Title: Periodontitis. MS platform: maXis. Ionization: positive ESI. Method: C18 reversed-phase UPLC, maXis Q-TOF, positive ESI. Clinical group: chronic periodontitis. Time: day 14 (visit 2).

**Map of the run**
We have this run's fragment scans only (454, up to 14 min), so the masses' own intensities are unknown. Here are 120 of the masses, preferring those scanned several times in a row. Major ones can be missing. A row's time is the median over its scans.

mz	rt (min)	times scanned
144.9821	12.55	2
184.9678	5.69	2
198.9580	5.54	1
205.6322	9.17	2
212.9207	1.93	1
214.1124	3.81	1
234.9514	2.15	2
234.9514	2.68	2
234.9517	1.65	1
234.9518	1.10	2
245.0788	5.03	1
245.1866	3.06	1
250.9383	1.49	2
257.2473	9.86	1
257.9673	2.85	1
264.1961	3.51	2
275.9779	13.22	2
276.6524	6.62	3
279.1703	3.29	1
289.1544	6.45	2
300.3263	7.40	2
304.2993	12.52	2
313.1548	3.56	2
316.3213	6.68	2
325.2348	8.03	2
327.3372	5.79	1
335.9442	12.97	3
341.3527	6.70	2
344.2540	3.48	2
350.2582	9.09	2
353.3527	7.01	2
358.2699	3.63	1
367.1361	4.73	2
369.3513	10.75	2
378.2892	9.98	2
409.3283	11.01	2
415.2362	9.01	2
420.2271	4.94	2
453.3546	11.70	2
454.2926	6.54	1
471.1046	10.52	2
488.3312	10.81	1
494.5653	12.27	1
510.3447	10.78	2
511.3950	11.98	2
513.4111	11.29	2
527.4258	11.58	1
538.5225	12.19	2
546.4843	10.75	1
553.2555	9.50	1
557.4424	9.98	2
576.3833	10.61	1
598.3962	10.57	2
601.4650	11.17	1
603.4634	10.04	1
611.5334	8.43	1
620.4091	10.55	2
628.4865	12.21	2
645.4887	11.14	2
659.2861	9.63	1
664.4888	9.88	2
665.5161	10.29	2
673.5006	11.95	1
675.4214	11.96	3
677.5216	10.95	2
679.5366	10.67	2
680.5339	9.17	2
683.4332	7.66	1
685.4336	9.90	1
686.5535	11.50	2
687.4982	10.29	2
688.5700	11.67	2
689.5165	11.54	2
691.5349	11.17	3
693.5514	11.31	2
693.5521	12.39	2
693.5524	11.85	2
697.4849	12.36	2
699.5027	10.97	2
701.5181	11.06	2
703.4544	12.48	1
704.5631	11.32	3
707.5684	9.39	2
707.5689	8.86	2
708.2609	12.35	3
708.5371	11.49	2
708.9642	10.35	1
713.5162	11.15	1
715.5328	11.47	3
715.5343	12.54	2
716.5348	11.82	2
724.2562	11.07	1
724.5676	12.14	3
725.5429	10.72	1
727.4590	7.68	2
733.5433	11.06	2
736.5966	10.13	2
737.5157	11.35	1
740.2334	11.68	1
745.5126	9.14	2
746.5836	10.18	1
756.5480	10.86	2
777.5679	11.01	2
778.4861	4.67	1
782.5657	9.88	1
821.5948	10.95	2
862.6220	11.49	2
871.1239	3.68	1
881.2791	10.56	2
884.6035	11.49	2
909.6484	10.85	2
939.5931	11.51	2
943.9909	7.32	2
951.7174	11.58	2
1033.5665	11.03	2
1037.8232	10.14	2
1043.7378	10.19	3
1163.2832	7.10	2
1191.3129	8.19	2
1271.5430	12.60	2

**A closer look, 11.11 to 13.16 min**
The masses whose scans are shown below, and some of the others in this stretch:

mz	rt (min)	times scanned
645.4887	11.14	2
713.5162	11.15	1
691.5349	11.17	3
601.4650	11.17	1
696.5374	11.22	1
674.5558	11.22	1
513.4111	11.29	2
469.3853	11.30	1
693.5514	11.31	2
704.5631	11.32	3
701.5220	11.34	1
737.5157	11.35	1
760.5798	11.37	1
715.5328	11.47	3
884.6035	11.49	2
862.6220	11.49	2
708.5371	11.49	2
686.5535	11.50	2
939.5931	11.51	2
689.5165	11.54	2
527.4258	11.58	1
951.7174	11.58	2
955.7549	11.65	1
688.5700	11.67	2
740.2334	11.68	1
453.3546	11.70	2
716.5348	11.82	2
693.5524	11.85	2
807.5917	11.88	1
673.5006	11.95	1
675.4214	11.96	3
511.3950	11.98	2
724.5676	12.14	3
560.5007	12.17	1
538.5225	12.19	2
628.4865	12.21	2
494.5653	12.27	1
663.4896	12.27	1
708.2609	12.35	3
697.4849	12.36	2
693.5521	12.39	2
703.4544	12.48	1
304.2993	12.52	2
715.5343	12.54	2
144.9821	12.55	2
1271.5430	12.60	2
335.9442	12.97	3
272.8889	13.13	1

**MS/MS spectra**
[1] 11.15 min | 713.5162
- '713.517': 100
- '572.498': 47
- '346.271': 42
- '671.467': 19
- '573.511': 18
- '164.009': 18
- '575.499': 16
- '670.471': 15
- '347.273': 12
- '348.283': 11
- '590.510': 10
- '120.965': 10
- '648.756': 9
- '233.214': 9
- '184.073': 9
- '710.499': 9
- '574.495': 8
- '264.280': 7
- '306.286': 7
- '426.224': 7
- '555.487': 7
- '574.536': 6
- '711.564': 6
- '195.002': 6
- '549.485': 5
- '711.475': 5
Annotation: Ion formula probably C37H75N2NaO7P+. This ion alone may not settle the call.

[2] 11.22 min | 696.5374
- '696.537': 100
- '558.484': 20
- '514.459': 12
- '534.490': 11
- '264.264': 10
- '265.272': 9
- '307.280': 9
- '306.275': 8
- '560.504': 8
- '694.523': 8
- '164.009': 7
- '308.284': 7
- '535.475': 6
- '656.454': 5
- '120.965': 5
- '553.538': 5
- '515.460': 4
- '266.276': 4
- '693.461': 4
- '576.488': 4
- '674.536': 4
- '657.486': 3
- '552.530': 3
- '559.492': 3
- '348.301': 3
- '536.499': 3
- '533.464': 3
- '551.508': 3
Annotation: A weak lead: HexCer 32:0;O2, C38H75NO8, [M+Na]+. This ion alone may not settle the call.

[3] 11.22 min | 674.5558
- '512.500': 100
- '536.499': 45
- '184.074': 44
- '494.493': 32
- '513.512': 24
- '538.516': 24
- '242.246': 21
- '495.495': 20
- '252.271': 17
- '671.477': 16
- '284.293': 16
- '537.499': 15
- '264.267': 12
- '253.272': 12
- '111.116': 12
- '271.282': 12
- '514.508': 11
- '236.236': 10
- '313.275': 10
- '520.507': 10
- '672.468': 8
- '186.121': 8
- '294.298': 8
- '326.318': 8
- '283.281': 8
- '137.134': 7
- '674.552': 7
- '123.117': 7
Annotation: Elutes with scan 2, and the two masses fit one molecule, C38H75NO8, as [M+Na]+ there and [M+H]+ here. Without that clue: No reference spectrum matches. No formula scored well. Losses from the precursor: C6H10O5 to 512.500, C6H12O6 to 494.493.

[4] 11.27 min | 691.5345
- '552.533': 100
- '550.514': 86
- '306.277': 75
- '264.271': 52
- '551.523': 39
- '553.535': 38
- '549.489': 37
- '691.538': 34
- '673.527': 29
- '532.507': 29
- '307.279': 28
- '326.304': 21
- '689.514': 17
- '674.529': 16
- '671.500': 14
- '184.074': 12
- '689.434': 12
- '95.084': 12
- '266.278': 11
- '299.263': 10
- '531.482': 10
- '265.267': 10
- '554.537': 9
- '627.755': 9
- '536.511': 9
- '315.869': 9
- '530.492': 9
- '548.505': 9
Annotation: Ion formula probably C37H76N2O7P+. A better scan would help confirm this.

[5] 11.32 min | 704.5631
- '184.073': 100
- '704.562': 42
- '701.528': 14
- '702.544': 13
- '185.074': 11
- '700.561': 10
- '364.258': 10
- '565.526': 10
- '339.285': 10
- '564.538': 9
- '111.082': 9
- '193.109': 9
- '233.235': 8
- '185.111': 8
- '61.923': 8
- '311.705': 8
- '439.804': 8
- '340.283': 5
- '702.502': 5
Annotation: ether phosphatidylcholine; PC O-31:1; C39H78NO7P; [M+H]+. Sum composition; the individual chains are not resolved.

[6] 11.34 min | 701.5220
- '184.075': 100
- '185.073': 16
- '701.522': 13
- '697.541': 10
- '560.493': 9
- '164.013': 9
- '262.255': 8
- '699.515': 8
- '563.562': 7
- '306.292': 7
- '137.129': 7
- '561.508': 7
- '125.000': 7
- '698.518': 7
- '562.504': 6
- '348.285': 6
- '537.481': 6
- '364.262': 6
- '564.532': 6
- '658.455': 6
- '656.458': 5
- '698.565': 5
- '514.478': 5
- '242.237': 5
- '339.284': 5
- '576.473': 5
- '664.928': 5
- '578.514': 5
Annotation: Ion C38H74N2O7P+, likely [M+NH4]+ of C38H70NO7P; structure open.

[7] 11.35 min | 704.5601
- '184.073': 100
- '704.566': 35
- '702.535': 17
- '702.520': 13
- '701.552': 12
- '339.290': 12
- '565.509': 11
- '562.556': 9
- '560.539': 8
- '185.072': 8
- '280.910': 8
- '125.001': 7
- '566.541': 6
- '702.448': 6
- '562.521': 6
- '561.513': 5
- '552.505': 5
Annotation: [M+H]+ of PC O-31:1, C39H78NO7P (rule-based lipid annotation).

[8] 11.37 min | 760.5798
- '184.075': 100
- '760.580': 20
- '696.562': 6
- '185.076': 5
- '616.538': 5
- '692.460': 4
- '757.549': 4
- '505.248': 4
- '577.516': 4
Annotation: Ion C42H83NO8P+, likely [M+H]+ of C42H82NO8P; structure open. Likely class: Glycerophospholipids.

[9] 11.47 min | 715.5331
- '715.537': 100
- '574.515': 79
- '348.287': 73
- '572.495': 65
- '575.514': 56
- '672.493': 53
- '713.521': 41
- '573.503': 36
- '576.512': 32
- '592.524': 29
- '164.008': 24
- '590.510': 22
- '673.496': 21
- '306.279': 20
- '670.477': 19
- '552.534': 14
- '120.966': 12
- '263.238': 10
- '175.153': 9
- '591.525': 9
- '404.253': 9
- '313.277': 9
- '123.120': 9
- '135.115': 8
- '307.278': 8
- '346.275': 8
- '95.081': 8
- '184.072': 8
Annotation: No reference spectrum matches. No formula scored well. Losses from the precursor: C2H7N to 670.477, C2H8NO4P to 574.515.

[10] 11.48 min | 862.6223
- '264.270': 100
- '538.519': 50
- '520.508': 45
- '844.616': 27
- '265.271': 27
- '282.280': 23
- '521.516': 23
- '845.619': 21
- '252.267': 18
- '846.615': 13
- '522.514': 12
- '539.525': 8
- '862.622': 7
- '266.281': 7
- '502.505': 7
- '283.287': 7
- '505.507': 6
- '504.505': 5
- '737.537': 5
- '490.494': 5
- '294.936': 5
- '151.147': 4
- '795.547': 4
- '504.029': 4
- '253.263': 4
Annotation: C46H87NO13, [M+H]+: Hex2Cer 18:1;O2/16:0 or an isomer (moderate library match).

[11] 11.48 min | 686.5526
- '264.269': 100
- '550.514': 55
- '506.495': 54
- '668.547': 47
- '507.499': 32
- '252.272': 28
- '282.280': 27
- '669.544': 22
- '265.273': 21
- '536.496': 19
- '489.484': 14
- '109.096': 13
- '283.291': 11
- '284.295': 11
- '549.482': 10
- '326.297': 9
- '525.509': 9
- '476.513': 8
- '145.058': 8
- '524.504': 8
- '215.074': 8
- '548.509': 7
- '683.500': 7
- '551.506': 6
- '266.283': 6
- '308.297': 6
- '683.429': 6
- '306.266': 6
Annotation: hexosylceramide; HexCer 18:1;O2/15:0; C39H75NO8; [M+H]+.

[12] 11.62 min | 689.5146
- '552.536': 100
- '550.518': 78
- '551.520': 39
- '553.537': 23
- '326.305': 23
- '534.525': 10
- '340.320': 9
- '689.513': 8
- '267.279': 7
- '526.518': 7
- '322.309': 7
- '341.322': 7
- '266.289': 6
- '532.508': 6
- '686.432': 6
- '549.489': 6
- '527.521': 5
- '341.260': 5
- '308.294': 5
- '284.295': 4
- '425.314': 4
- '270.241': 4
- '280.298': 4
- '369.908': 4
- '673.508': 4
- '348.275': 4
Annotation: Reads as inorganic or metal-containing ion.

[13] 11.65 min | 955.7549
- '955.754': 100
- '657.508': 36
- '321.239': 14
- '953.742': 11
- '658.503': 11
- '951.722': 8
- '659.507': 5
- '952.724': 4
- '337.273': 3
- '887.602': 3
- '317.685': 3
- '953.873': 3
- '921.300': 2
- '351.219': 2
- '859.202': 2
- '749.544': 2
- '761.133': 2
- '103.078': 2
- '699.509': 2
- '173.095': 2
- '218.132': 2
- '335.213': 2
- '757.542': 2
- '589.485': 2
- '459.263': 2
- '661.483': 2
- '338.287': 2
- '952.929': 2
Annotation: Ion formula probably C57H104NaO9+.

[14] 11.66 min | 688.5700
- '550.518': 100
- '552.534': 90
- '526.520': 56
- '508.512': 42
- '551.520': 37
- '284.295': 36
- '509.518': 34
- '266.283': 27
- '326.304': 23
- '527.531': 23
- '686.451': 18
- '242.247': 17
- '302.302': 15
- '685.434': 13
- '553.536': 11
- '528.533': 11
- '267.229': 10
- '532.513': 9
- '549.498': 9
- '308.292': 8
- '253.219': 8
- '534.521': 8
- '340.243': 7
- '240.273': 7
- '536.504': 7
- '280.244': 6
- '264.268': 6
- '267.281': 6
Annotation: Probably HexCer 33:0;O2, C39H77NO8, as [M+H]+.

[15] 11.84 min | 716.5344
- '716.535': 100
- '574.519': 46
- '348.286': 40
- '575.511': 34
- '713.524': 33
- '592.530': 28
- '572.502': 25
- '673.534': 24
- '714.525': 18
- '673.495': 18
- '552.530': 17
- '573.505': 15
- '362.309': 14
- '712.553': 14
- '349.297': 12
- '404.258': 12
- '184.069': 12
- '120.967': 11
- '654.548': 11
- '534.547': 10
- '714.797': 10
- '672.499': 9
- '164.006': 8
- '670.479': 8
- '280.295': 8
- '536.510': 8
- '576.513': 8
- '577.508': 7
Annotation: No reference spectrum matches. No formula scored well. Losses from the precursor: HNCO to 673.534, C2H8NO4P to 575.511.

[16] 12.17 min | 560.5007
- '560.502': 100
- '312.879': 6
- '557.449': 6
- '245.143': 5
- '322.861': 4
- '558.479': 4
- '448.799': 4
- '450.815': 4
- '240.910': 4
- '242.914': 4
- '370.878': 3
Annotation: The ion is C34H67NNaO3+. This ion alone may not settle the call.

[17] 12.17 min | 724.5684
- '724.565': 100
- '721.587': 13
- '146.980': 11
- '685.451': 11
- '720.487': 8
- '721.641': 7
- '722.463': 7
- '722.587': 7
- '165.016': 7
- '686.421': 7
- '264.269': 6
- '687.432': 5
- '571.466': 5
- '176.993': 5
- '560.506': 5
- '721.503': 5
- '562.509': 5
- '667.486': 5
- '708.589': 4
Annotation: HexCer 18:1;O2/18:2, C42H77NO8, [M+H]+; hexosylceramide by its class-specific fragments.

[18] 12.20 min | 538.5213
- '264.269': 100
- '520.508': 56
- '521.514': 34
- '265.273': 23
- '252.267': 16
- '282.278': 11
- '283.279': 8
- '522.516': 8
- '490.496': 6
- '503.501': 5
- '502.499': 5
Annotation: Cer 18:1;O2/16:0, C34H67NO3, [M+H]+; ceramide by its class-specific fragments.

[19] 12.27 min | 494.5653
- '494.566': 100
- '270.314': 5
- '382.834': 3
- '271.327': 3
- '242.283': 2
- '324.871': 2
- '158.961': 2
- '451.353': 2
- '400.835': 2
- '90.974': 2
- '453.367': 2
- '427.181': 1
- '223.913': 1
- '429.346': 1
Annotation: Ion formula probably C34H72N+.

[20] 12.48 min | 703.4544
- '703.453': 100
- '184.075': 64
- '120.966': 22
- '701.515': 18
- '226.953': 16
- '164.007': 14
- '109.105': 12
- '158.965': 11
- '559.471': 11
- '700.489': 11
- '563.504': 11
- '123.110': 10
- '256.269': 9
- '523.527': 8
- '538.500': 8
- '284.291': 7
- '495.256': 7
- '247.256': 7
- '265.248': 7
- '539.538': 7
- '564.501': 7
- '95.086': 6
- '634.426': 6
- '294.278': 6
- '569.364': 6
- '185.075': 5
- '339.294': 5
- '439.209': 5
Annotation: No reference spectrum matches. No formula scored well.

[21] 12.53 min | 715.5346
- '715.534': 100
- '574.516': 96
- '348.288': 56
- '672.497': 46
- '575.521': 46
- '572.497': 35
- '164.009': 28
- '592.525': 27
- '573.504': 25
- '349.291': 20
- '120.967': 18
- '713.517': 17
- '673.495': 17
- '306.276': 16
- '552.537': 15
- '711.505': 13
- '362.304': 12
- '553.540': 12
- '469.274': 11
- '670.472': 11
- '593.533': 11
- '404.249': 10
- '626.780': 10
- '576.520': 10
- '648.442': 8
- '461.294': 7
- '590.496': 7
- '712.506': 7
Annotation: The ion is C37H77N2NaO7P+.

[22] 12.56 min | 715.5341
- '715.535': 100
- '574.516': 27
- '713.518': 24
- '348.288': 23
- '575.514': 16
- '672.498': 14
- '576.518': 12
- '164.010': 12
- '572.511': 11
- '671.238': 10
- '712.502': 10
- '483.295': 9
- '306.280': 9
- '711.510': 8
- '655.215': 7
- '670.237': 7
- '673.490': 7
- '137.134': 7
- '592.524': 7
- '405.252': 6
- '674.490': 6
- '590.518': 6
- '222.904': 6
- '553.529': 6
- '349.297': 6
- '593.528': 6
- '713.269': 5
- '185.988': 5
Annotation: The ion is C37H77N2NaO7P+. A better scan would help confirm this.

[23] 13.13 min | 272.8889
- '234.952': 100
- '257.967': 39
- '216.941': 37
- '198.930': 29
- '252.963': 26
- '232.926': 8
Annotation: Reads as inorganic or metal-containing ion.

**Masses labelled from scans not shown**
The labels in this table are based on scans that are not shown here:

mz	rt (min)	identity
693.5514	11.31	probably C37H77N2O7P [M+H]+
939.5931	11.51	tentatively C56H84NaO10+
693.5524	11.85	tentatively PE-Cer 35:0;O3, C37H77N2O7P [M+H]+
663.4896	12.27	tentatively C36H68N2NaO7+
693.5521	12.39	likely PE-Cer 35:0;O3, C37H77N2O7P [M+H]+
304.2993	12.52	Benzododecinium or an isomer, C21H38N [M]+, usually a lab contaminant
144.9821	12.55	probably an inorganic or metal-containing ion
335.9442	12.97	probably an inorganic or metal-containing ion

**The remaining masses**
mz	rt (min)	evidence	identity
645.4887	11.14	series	probably an ethoxylated polymer, one of a series with steps of C2H4O
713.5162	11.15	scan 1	tentatively C37H75N2NaO7P+
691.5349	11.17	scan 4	tentatively C37H76N2O7P+
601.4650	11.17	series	probably an ethoxylated polymer, one of a series with steps of C2H4O
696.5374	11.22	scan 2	tentatively HexCer 32:0;O2, C38H75NO8 [M+Na]+
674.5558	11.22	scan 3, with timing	probably [M+H]+ of the molecule that gives 696.5374 (tentatively HexCer 32:0;O2)
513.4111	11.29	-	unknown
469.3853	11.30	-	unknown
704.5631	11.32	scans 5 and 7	PC O-31:1, C39H78NO7P [M+H]+
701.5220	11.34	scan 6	probably C38H70NO7P [M+NH4]+
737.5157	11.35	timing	probably [M+2Na-H]+ of the molecule that gives 693.5514 (C37H77N2O7P)
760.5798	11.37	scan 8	probably C42H82NO8P [M+H]+
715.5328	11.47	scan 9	unknown
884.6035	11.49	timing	probably [M+Na]+ of the molecule that gives 862.6220 (tentatively Hex2Cer 18:1;O2/16:0 or an isomer)
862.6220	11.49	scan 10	tentatively Hex2Cer 18:1;O2/16:0 or an isomer, C46H87NO13 [M+H]+
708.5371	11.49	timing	probably [M+Na]+ of the molecule that gives 686.5535 (HexCer 18:1;O2/15:0)
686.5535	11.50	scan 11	HexCer 18:1;O2/15:0, C39H75NO8 [M+H]+
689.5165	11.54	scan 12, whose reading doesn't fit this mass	probably an ethoxylated polymer, one of a series with steps of C2H4O
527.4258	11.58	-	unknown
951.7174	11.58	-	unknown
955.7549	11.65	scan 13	tentatively C57H104NaO9+
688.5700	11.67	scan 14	likely HexCer 33:0;O2, C39H77NO8 [M+H]+
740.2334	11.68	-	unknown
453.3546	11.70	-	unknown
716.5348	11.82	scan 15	unknown
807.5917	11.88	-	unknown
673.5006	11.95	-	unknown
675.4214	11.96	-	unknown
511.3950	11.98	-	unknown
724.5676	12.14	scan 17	HexCer 18:1;O2/18:2, C42H77NO8 [M+H]+
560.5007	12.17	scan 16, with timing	probably [M+Na]+ of the molecule that gives 538.5225 (Cer 18:1;O2/16:0)
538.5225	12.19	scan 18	Cer 18:1;O2/16:0, C34H67NO3 [M+H]+
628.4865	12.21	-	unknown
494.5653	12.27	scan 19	tentatively C34H72N+
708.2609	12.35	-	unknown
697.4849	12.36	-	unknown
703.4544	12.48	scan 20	unknown
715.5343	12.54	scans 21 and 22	C37H77N2NaO7P+
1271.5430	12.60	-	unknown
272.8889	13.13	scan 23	probably an inorganic or metal-containing ion

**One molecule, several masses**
- At 11.22 min, 2 masses probably come from one molecule, tentatively HexCer 32:0;O2 (C38H75NO8): 696.5374 [M+Na]+ and 674.5558 [M+H]+.
- At 11.31 min, 2 masses probably come from one molecule, C37H77N2O7P: 693.5514 [M+H]+ and 737.5157 [M+2Na-H]+.
- At 11.49 min, 2 masses probably come from one molecule, tentatively Hex2Cer 18:1;O2/16:0 or an isomer (C46H87NO13): 862.6220 [M+H]+ and 884.6035 [M+Na]+.
- At 11.50 min, 2 masses probably come from one molecule, HexCer 18:1;O2/15:0 (C39H75NO8): 686.5535 [M+H]+ and 708.5371 [M+Na]+.
- At 12.19 min, 2 masses probably come from one molecule, Cer 18:1;O2/16:0 (C34H67NO3): 538.5225 [M+H]+ and 560.5007 [M+Na]+.